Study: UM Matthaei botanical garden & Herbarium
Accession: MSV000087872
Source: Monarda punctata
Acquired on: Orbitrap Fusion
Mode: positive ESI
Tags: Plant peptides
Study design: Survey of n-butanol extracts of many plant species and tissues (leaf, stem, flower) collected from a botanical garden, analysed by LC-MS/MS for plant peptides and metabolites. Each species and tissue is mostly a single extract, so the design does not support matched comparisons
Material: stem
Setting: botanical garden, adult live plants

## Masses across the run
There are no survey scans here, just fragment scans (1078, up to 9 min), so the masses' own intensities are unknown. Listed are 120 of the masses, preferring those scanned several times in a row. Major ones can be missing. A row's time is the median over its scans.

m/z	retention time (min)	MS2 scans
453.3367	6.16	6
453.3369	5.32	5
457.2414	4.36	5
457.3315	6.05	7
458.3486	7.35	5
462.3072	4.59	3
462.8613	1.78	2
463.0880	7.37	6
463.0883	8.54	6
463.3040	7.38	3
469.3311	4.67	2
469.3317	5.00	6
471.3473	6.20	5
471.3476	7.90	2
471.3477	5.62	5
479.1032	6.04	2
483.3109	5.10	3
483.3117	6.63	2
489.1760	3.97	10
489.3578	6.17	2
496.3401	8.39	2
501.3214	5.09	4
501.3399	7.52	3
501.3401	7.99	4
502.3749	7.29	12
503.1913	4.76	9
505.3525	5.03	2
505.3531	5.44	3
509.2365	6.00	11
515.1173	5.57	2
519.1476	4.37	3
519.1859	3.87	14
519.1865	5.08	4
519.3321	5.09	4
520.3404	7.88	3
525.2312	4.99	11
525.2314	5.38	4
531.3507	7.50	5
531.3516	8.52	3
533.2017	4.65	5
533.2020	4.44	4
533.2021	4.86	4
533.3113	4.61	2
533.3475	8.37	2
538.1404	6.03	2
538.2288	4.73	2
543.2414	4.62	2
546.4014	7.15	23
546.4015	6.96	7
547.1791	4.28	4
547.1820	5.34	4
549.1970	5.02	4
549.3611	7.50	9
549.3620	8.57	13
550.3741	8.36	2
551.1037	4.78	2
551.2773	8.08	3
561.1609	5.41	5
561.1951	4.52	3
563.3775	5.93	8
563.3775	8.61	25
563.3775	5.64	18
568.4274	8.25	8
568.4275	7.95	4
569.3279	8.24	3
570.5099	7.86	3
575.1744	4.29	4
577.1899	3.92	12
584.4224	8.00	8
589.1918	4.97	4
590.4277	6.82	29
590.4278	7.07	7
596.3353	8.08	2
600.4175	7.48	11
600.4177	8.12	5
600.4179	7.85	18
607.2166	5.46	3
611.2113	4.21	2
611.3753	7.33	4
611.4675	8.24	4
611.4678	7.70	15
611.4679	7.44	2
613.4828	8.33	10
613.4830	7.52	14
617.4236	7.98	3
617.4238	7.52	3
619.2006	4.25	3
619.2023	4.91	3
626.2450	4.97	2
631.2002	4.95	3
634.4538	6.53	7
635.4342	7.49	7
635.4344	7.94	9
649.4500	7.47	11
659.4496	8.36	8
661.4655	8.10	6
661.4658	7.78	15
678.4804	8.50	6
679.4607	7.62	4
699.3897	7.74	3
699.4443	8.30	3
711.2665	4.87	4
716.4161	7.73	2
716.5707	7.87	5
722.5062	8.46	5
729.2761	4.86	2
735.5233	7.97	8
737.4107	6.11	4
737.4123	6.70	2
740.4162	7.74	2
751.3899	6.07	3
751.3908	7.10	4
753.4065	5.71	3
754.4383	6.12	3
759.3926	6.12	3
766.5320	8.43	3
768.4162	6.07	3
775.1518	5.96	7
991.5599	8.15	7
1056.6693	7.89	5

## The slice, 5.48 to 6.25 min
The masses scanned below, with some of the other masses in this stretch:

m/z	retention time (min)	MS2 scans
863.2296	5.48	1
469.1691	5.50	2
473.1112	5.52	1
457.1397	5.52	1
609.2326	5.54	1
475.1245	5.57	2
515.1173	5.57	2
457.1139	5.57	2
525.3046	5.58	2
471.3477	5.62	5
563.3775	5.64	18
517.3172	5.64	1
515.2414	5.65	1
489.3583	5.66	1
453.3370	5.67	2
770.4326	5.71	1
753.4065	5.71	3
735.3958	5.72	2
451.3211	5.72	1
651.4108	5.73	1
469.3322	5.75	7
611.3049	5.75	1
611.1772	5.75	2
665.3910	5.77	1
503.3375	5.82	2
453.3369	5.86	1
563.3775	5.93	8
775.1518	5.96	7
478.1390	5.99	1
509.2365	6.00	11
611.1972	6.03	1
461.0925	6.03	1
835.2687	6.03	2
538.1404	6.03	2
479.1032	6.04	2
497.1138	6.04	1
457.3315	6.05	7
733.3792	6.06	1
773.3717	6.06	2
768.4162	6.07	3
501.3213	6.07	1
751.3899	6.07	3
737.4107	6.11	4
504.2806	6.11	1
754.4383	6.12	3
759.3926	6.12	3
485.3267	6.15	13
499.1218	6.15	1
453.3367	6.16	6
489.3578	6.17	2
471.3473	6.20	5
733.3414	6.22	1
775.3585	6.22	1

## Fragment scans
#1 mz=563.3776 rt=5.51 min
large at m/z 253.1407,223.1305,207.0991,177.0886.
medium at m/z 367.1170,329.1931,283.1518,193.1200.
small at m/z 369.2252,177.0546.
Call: Ranked ion formulas (unconfirmed): C27H56NaO10+, score 0.67. Top candidate: [M+Na]+ of C27H56O10. Under C27H56NaO10+: assigned product ions: 329.1931 C15H30NaO6+, 177.0546 C10H9O3+. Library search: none.

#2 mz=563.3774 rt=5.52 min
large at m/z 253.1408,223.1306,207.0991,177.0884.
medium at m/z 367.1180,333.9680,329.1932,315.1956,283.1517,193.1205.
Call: Ranked ion formulas (unconfirmed): C27H56NaO10+, score 0.35. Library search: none.

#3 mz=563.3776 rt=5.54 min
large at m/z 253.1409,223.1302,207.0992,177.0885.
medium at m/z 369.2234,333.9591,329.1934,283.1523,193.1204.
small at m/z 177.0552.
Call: Ranked ion formulas (unconfirmed): C27H56NaO10+, score 0.33. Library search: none.

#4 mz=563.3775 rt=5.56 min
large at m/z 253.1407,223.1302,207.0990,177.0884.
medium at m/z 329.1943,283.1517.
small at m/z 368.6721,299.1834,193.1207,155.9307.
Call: Ranked ion formulas (unconfirmed): C27H56NaO10+, score 0.66. Top candidate: [M+Na]+ of C27H56O10. Under C27H56NaO10+: assigned product ions: 329.1943 C15H30NaO6+, 299.1834 C14H28NaO5+. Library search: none.

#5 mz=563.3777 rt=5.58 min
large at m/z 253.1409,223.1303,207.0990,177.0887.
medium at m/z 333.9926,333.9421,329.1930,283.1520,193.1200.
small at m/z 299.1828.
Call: Ranked ion formulas (unconfirmed): C27H56NaO10+, score 0.26. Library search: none.

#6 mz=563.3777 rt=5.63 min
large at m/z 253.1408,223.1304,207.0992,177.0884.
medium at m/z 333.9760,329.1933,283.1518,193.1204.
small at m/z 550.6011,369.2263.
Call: Ranked ion formulas (unconfirmed): C27H56NaO10+, score 0.64. Top candidate: [M+Na]+ of C27H56O10. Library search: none.

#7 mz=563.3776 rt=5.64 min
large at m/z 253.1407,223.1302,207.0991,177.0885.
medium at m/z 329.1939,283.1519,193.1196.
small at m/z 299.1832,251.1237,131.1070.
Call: Ranked ion formulas (unconfirmed): C27H56NaO10+, score 0.65. Top candidate: [M+Na]+ of C27H56O10. Under C27H56NaO10+: assigned product ions: 329.1939 C15H30NaO6+, 299.1832 C14H28NaO5+, 131.1070 C7H15O2+. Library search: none.

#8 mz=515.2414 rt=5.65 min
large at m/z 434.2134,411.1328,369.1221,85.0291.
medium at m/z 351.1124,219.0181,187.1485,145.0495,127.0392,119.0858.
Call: Fragments with one fitting formula: 145.0495 C6H9O4+, 127.0392 C6H7O3+, 119.0858 C9H11+, 85.0291 C4H5O2+. Formula: undetermined. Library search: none.

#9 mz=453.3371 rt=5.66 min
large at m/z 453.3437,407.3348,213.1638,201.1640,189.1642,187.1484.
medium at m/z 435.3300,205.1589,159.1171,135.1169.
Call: Fragments with one fitting formula: 159.1171 C12H15+, 135.1169 C10H15+. Formula: undetermined. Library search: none.

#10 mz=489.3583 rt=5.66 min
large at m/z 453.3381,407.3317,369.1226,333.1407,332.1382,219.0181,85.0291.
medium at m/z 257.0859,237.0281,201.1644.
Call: Ion C30H49O5+, likely [M+H]+ of C30H48O5; structure open. Confidence 0.77.
Fragment ions:
453.3381 C30H45O3+ (loss of 2 H2O)
407.3317 C29H43O+
201.1644 C15H21+
85.0291 C4H5O2+

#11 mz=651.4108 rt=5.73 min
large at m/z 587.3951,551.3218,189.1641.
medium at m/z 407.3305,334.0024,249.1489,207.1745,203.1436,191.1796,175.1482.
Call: Ion C36H59O10+, likely [M+H]+ of C36H58O10; structure open. Confidence 0.98. Likely class: Prenol lipids.
Fragment ions:
587.3951 C35H55O7+ (loss of CH2O2 + H2O)
551.3218 C30H47O9+ (loss of C6H12O)
407.3305 C29H43O+
249.1489 C15H21O3+
207.1745 C14H23O+
203.1436 C14H19O+
191.1796 C14H23+
189.1641 C14H21+
175.1482 C13H19+
Candidates for C36H58O10 [M+H]+, with the chance of each:
Pedunculoside, CC1CCC2(C(=O)OC3OC(CO)C(O)C(O)C3O)CCC3(C)C(=CCC4C5(C)CCC(O)C(C)(CO)C5CCC43C)C2C1(C)O: 0.22
CC1(C)CCC2(C(=O)OC3OC(CO)C(O)C(O)C3O)CCC3(C)C(=CCC4C5(C)CC(O)C(O)C(C)(C)C5CCC43C)C2C1O: 0.07
Rosamultin, CC1CCC2(C(=O)OC3OC(CO)C(O)C(O)C3O)CCC3(C)C(=CCC4C5(C)CC(O)C(O)C(C)(C)C5CCC43C)C2C1(C)O: 0.06
CC1(C)CC(O)C2(C(=O)O)CCC3(C)C(=CCC4C5(C)C(O)CC(OC6OC(CO)C(O)C(O)C6O)C(C)(C)C5CCC43C)C2C1: 0.03
not listed: 0.62

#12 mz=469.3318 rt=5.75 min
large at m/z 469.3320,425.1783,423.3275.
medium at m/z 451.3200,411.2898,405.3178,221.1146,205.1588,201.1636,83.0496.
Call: The ion is C30H45O4+. Confidence 1.00. Likely class: Prenol lipids.
Fragment ions:
469.3320 precursor
451.3200 C30H43O3+ (loss of H2O)
423.3275 C29H43O2+ (loss of CH2O2)
411.2898 C27H39O3+ (loss of C3H6O)
205.1588 C14H21O+
201.1636 C15H21+
83.0496 C5H7O+

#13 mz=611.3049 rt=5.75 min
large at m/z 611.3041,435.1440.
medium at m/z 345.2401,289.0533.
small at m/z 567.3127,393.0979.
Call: The ion is C29H48NaO12+. A better scan would help confirm this.

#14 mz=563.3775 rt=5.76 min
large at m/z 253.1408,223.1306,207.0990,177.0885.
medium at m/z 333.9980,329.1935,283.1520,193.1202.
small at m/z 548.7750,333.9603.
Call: Ranked ion formulas (unconfirmed): C27H56NaO10+, score 0.61. Top candidate: [M+Na]+ of C27H56O10. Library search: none.

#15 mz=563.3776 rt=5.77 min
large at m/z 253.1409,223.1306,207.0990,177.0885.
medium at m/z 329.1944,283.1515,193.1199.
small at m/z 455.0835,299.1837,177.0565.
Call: Ranked ion formulas (unconfirmed): C27H56NaO10+, score 0.60. Top candidate: [M+Na]+ of C27H56O10. Under C27H56NaO10+: assigned ions: 329.1944 C15H30NaO6+, 299.1837 C14H28NaO5+. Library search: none.

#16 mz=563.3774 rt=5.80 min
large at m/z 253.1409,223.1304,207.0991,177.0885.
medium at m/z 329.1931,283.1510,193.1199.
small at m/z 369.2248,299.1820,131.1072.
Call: Ranked ion formulas (unconfirmed): C27H56NaO10+, score 0.71. Top candidate: [M+Na]+ of C27H56O10. Under C27H56NaO10+: peaks explained: 329.1931 C15H30NaO6+, 131.1072 C7H15O2+. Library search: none.

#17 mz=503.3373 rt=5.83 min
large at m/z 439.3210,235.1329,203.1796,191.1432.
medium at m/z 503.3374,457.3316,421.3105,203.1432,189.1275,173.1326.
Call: Tentatively Medicagenic acid, CC1(C)CCC2(C(=O)O)CCC3(C)C(=CCC4C5(C)CC(O)C(O)C(C)(C(=O)O)C5CCC43C)C2C1 (C30H46O6, [M+H]+). Confidence 0.56.
Fragment ions:
503.3374 precursor
457.3316 C29H45O4+ (loss of CH2O2)
439.3210 C29H43O3+ (loss of CH2O2 + H2O)
421.3105 C29H41O2+
235.1329 C14H19O3+
203.1796 C15H23+
203.1432 C14H19O+
191.1432 C13H19O+
189.1275 C13H17O+
173.1326 C13H17+
Candidates for C30H46O6 [M+H]+, with the chance of each:
Medicagenic acid, CC1(C)CCC2(C(=O)O)CCC3(C)C(=CCC4C5(C)CC(O)C(O)C(C)(C(=O)O)C5CCC43C)C2C1: 0.56
not listed: 0.44

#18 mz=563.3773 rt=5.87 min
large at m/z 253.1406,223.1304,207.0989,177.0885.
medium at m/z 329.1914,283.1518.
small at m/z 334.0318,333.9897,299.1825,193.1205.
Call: Formula: undetermined. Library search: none.

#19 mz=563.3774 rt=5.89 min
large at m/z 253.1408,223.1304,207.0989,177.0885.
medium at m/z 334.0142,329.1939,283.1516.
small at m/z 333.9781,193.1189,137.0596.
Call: Ranked ion formulas (unconfirmed): C27H56NaO10+, score 0.39. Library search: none.

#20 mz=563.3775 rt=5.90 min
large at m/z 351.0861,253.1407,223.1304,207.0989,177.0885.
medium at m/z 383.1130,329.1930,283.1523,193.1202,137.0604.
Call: Ranked ion formulas (unconfirmed): C27H56NaO10+, score 0.68. Top candidate: [M+Na]+ of C27H56O10. Under C27H56NaO10+: peaks explained: 329.1930 C15H30NaO6+, 137.0604 C8H9O2+. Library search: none.

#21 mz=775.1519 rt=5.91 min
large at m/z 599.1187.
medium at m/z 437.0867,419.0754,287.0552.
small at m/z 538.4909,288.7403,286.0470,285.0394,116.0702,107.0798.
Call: Best ion formula, uncertain: C38H31O18+. A better scan would help confirm this. Confidence 0.81.
Fragment ions:
599.1187 C32H23O12+ (loss of C6H8O6)
437.0867 C23H17O9+
419.0754 C23H15O8+
287.0552 C15H11O6+
285.0394 C15H9O6+

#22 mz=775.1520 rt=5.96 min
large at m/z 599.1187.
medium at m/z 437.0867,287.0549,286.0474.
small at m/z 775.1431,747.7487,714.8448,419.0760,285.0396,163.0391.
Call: Best ion formula, uncertain: C38H31O18+. A better scan would help confirm this. Confidence 0.81.
Fragment ions:
775.1431 precursor
599.1187 C32H23O12+ (loss of C6H8O6)
437.0867 C23H17O9+
419.0760 C23H15O8+
287.0549 C15H11O6+
286.0474 C15H10O6+•
163.0391 C9H7O3+

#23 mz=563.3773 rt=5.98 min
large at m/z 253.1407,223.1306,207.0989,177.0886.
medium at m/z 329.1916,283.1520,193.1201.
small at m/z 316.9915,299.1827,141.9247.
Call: Ranked ion formulas (unconfirmed): C27H56NaO10+, score 0.72. Top candidate: [M+Na]+ of C27H56O10. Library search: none.

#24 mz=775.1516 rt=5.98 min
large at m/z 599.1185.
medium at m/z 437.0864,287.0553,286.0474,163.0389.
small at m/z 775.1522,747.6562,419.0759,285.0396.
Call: Best ion formula, uncertain: C38H31O18+. A better scan would help confirm this. Confidence 0.81.
Fragment ions:
775.1522 precursor
599.1185 C32H23O12+ (loss of C6H8O6)
437.0864 C23H17O9+
287.0553 C15H11O6+
286.0474 C15H10O6+•
163.0389 C9H7O3+

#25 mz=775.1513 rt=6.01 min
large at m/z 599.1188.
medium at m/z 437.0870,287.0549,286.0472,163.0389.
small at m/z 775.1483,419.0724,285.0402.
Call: Best ion formula, uncertain: C38H31O18+. A better scan would help confirm this. Confidence 0.81.
Fragment ions:
775.1483 precursor
599.1188 C32H23O12+ (loss of C6H8O6)
437.0870 C23H17O9+
287.0549 C15H11O6+
286.0472 C15H10O6+•
163.0389 C9H7O3+

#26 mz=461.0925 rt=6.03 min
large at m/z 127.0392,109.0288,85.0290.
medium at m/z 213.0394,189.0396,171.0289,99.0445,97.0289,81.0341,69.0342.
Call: Best ion formula, uncertain: C18H21O14+. Confidence 0.75.
Fragment ions:
213.0394 C9H9O6+
189.0396 C7H9O6+
171.0289 C7H7O5+
127.0392 C6H7O3+
109.0288 C6H5O2+
99.0445 C5H7O2+
97.0289 C5H5O2+
85.0290 C4H5O2+
81.0341 C5H5O+
69.0342 C4H5O+

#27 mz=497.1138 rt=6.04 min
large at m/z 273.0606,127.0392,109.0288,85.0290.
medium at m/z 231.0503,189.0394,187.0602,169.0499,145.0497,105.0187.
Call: Best ion formula, uncertain: C18H25O16+. Confidence 0.77.
Fragment ions:
273.0606 C11H13O8+
231.0503 C9H11O7+
189.0394 C7H9O6+
187.0602 C8H11O5+
169.0499 C8H9O4+
145.0497 C6H9O4+
127.0392 C6H7O3+
109.0288 C6H5O2+
105.0187 C3H5O4+
85.0290 C4H5O2+

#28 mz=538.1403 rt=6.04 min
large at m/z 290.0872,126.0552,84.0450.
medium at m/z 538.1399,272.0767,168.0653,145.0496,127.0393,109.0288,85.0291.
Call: Best ion formula, uncertain: C20H28NO16+. Confidence 0.75.
Fragment ions:
538.1399 precursor
290.0872 C11H16NO8+
272.0767 C11H14NO7+
168.0653 C8H10NO3+
145.0496 C6H9O4+
127.0393 C6H7O3+
126.0552 C6H8NO2+
109.0288 C6H5O2+
85.0291 C4H5O2+
84.0450 C4H6NO+

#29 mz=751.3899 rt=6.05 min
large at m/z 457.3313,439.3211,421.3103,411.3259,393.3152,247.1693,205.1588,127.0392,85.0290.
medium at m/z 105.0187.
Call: Likely CC1(C)CCC2(C(=O)O)CCC3(C)C(=CCC4C5(C)CC(O)C(O)C(C)(C(=O)OC6OC(COC(=O)CC(=O)O)C(O)C(O)C6O)C5CCC43C)C2C1 or a close isomer (C39H58O14, [M+H]+). Confidence 0.88.
Fragment ions:
457.3313 C29H45O4+
439.3211 C29H43O3+
421.3103 C29H41O2+
411.3259 C28H43O2+
393.3152 C28H41O+
247.1693 C16H23O2+
205.1588 C14H21O+
127.0392 C6H7O3+
105.0187 C3H5O4+
85.0290 C4H5O2+
Candidates for C39H58O14 [M+H]+, with the chance of each:
CC1(C)CCC2(C(=O)O)CCC3(C)C(=CCC4C5(C)CC(O)C(O)C(C)(C(=O)OC6OC(COC(=O)CC(=O)O)C(O)C(O)C6O)C5CCC43C)C2C1: 0.41
not listed: 0.59

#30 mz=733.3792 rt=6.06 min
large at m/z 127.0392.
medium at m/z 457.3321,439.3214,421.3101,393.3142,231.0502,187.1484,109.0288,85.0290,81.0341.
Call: Appears at about the same time as scan 29, and together they fit one molecule, C39H58O14, as [M+H]+ there and [M+H-H2O]+ here. The ion is then C39H57O13+.
Fragment ions:
457.3321 C29H45O4+
439.3214 C29H43O3+
421.3101 C29H41O2+
231.0502 C9H11O7+
187.1484 C14H19+
127.0392 C6H7O3+
109.0288 C6H5O2+
85.0290 C4H5O2+
81.0341 C5H5O+

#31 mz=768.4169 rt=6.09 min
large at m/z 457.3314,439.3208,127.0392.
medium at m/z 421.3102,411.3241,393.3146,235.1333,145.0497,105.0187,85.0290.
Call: Comes out with scan 29, and the two masses fit one molecule, C39H58O14, as [M+H]+ there and [M+NH4]+ here. [M+NH4]+ of C39H58O14: CC1(C)CCC2(C(=O)O)CCC3(C)C(=CCC4C5(C)CC(O)C(O)C(C)(C(=O)OC6OC(COC(=O)CC(=O)O)C(O)C(O)C6O)C5CCC43C)C2C1, or an isomer much like it. Confidence 0.91.
Fragment ions:
457.3314 C29H45O4+
439.3208 C29H43O3+
421.3102 C29H41O2+
393.3146 C28H41O+
235.1333 C14H19O3+
145.0497 C6H9O4+
127.0392 C6H7O3+
105.0187 C3H5O4+
85.0290 C4H5O2+
Candidates for C39H58O14 [M+NH4]+, with the chance of each:
CC1(C)CCC2(C(=O)O)CCC3(C)C(=CCC4C5(C)CC(O)C(O)C(C)(C(=O)OC6OC(COC(=O)CC(=O)O)C(O)C(O)C6O)C5CCC43C)C2C1: 0.48
not listed: 0.52

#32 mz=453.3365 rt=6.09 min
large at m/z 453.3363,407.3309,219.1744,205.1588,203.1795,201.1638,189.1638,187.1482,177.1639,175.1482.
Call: The ion is C30H45O3+. Confidence 1.00. Likely class: Prenol lipids.
Fragment ions:
453.3363 precursor
407.3309 C29H43O+ (loss of CH2O2)
219.1744 C15H23O+
205.1588 C14H21O+
203.1795 C15H23+
201.1638 C15H21+
189.1638 C14H21+
187.1482 C14H19+
177.1639 C13H21+
175.1482 C13H19+

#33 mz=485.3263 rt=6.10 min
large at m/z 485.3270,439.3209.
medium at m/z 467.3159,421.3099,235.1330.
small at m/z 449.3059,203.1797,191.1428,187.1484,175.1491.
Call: The ion is C30H45O5+. Possibly formed in the source. Confidence 1.00.
Fragment ions:
485.3270 precursor
467.3159 C30H43O4+ (loss of H2O)
449.3059 C30H41O3+ (loss of 2 H2O)
439.3209 C29H43O3+ (loss of CH2O2)
421.3099 C29H41O2+ (loss of CH2O2 + H2O)
235.1330 C14H19O3+
203.1797 C15H23+
191.1428 C13H19O+
187.1484 C14H19+
175.1491 C13H19+

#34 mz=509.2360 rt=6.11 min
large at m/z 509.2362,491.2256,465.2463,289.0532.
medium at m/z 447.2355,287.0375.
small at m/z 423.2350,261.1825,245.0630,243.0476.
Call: Ion C24H38NaO10+, likely [M+Na]+ of C24H38O10; structure open. Confidence 0.99.
Fragment ions:
509.2362 precursor
491.2256 C24H36NaO9+ (loss of H2O)
465.2463 C23H38NaO8+ (loss of CO2)
447.2355 C23H36NaO7+ (loss of CH2O3)
423.2350 C21H36NaO7+ (loss of C3H2O3)
289.0532 C9H14NaO9+
287.0375 C9H12NaO9+
261.1825 C15H26NaO2+
245.0630 C8H14NaO7+
243.0476 C8H12NaO7+

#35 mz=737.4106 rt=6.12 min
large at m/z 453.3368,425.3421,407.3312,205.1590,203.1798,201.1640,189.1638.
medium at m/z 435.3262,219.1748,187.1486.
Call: Ion C39H61O13+, likely [M+H]+ of C39H60O13; structure open. Confidence 0.99.
Fragment ions:
453.3368 C30H45O3+
435.3262 C30H43O2+
425.3421 C29H45O2+
407.3312 C29H43O+
219.1748 C15H23O+
205.1590 C14H21O+
203.1798 C15H23+
201.1640 C15H21+
189.1638 C14H21+
187.1486 C14H19+

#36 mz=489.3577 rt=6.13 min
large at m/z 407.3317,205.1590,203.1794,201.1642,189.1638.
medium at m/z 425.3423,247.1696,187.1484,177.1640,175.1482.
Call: Tentatively euscaphic acid, CC1CCC2(C(=O)O)CCC3(C)C(=CCC4C5(C)CC(O)C(O)C(C)(C)C5CCC43C)C2C1(C)O or a related isomer (C30H48O5, [M+H]+). Confidence 0.57. Likely class: Prenol lipids.
Fragment ions:
425.3423 C29H45O2+ (loss of CH2O2 + H2O)
407.3317 C29H43O+
247.1696 C16H23O2+
205.1590 C14H21O+
203.1794 C15H23+
201.1642 C15H21+
189.1638 C14H21+
187.1484 C14H19+
177.1640 C13H21+
175.1482 C13H19+
Candidates for C30H48O5 [M+H]+, with the chance of each:
euscaphic acid, CC1CCC2(C(=O)O)CCC3(C)C(=CCC4C5(C)CC(O)C(O)C(C)(C)C5CCC43C)C2C1(C)O: 0.25
arjunic acid, CC1(C)CCC2(C(=O)O)CCC3(C)C(=CCC4C5(C)CC(O)C(O)C(C)(C)C5CCC43C)C2C1O: 0.06
CC1C(O)CC2(C(=O)O)CCC3(C)C(=CCC4C5(C)CC(O)C(O)C(C)(C)C5CCC43C)C2C1C: 0.05
CC1CCC2(C(=O)O)CCC3(C)C(=CCC4C5(C)CCC(O)(O)C(C)(C)C5CCC43C)C2C1(C)O: 0.04
not listed: 0.60

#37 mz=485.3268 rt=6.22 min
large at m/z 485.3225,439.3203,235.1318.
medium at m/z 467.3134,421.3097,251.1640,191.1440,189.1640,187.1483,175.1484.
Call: Neutral losses: CH2O2 to 439.3203, CH2O2 + H2O to 421.3097. Formula: undetermined. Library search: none.

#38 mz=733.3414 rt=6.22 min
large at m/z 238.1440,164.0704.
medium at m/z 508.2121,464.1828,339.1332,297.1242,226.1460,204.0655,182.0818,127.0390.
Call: Best ion formula, uncertain: C38H53O14+. A better scan would help confirm this. Much of the strong signal is not assigned to this ion.

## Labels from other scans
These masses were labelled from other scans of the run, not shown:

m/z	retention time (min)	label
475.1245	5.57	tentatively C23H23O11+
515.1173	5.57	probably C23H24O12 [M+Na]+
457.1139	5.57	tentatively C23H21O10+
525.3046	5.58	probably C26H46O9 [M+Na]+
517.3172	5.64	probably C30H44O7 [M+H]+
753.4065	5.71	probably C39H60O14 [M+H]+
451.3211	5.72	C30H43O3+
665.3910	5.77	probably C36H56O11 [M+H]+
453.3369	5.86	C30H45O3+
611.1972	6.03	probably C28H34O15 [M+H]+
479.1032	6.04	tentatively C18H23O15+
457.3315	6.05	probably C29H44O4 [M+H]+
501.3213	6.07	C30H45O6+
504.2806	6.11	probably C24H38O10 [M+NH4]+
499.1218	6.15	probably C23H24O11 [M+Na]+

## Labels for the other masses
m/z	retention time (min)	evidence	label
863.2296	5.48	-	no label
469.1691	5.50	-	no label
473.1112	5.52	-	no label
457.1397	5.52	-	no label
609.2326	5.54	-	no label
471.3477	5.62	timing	probably [M+H-H2O]+ of the molecule that gives 489.3583 (C30H48O5)
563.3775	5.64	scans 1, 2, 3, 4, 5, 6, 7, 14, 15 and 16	no label
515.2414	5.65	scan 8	no label
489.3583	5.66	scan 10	probably C30H48O5 [M+H]+
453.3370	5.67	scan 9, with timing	probably [M+H-2H2O]+ of the molecule that gives 489.3583 (C30H48O5)
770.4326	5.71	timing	probably [M+NH4]+ of the molecule that gives 753.4065 (C39H60O14)
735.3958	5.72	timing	probably [M+H-H2O]+ of the molecule that gives 753.4065 (C39H60O14)
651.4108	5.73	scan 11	probably C36H58O10 [M+H]+
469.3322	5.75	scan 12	C30H45O4+
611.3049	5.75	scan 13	probably C29H48NaO12+
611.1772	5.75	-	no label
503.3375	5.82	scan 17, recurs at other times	tentatively Medicagenic acid, C30H46O6 [M+H]+ (perhaps background, or a peak's tail)
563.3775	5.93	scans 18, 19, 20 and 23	no label
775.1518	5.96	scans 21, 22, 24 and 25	tentatively C38H31O18+
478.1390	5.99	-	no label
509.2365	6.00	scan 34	probably C24H38O10 [M+Na]+
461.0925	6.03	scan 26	tentatively C18H21O14+
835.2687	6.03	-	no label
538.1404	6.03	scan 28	tentatively C20H28NO16+
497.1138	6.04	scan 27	tentatively C18H25O16+
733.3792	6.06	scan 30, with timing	probably [M+H-H2O]+ of the molecule that gives 751.3899 (C39H58O14)
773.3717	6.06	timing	probably [M+Na]+ of the molecule that gives 751.3899 (C39H58O14)
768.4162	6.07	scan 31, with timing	probably [M+NH4]+ of the molecule that gives 751.3899 (C39H58O14)
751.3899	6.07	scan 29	likely CC1(C)CCC2(C(=O)O)CCC3(C)C(=CCC4C5(C)CC(O)C(O)C(C)(C(=O)OC6OC(COC(=O)CC(=O)O)C(O)C(O)C6O)C5CCC43C)C2C1 or an isomer, C39H58O14 [M+H]+
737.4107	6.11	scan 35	probably C39H60O13 [M+H]+
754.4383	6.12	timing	probably [M+NH4]+ of the molecule that gives 737.4107 (C39H60O13)
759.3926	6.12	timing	probably [M+Na]+ of the molecule that gives 737.4107 (C39H60O13)
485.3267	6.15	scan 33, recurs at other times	C30H45O5+ (perhaps background, or a peak's tail)
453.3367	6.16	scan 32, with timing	probably [M+H-2H2O]+ of the molecule that gives 489.3578 (tentatively euscaphic acid or an isomer)
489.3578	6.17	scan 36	tentatively euscaphic acid or an isomer, C30H48O5 [M+H]+
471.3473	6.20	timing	probably [M+H-H2O]+ of the molecule that gives 489.3578 (tentatively euscaphic acid or an isomer)
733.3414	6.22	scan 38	tentatively C38H53O14+ (the spectrum may be mixed)
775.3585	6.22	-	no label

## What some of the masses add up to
- At 5.66 min, 3 masses probably come from one molecule, C30H48O5: 489.3583 [M+H]+, 471.3477 [M+H-H2O]+ and 453.3370 [M+H-2H2O]+.
- At 5.71 min, 3 masses probably come from one molecule, C39H60O14: 753.4065 [M+H]+, 770.4326 [M+NH4]+ and 735.3958 [M+H-H2O]+.
- At 6.07 min, 4 masses probably come from one molecule, likely CC1(C)CCC2(C(=O)O)CCC3(C)C(=CCC4C5(C)CC(O)C(O)C(C)(C(=O)OC6OC(COC(=O)CC(=O)O)C(O)C(O)C6O)C5CCC43C)C2C1 or an isomer (C39H58O14): 751.3899 [M+H]+, 773.3717 [M+Na]+, 768.4162 [M+NH4]+ and 733.3792 [M+H-H2O]+.
- At 6.11 min, 3 masses probably come from one molecule, C39H60O13: 737.4107 [M+H]+, 759.3926 [M+Na]+ and 754.4383 [M+NH4]+.
- At 6.17 min, 3 masses probably come from one molecule, tentatively euscaphic acid or an isomer (C30H48O5): 489.3578 [M+H]+, 471.3473 [M+H-H2O]+ and 453.3367 [M+H-2H2O]+.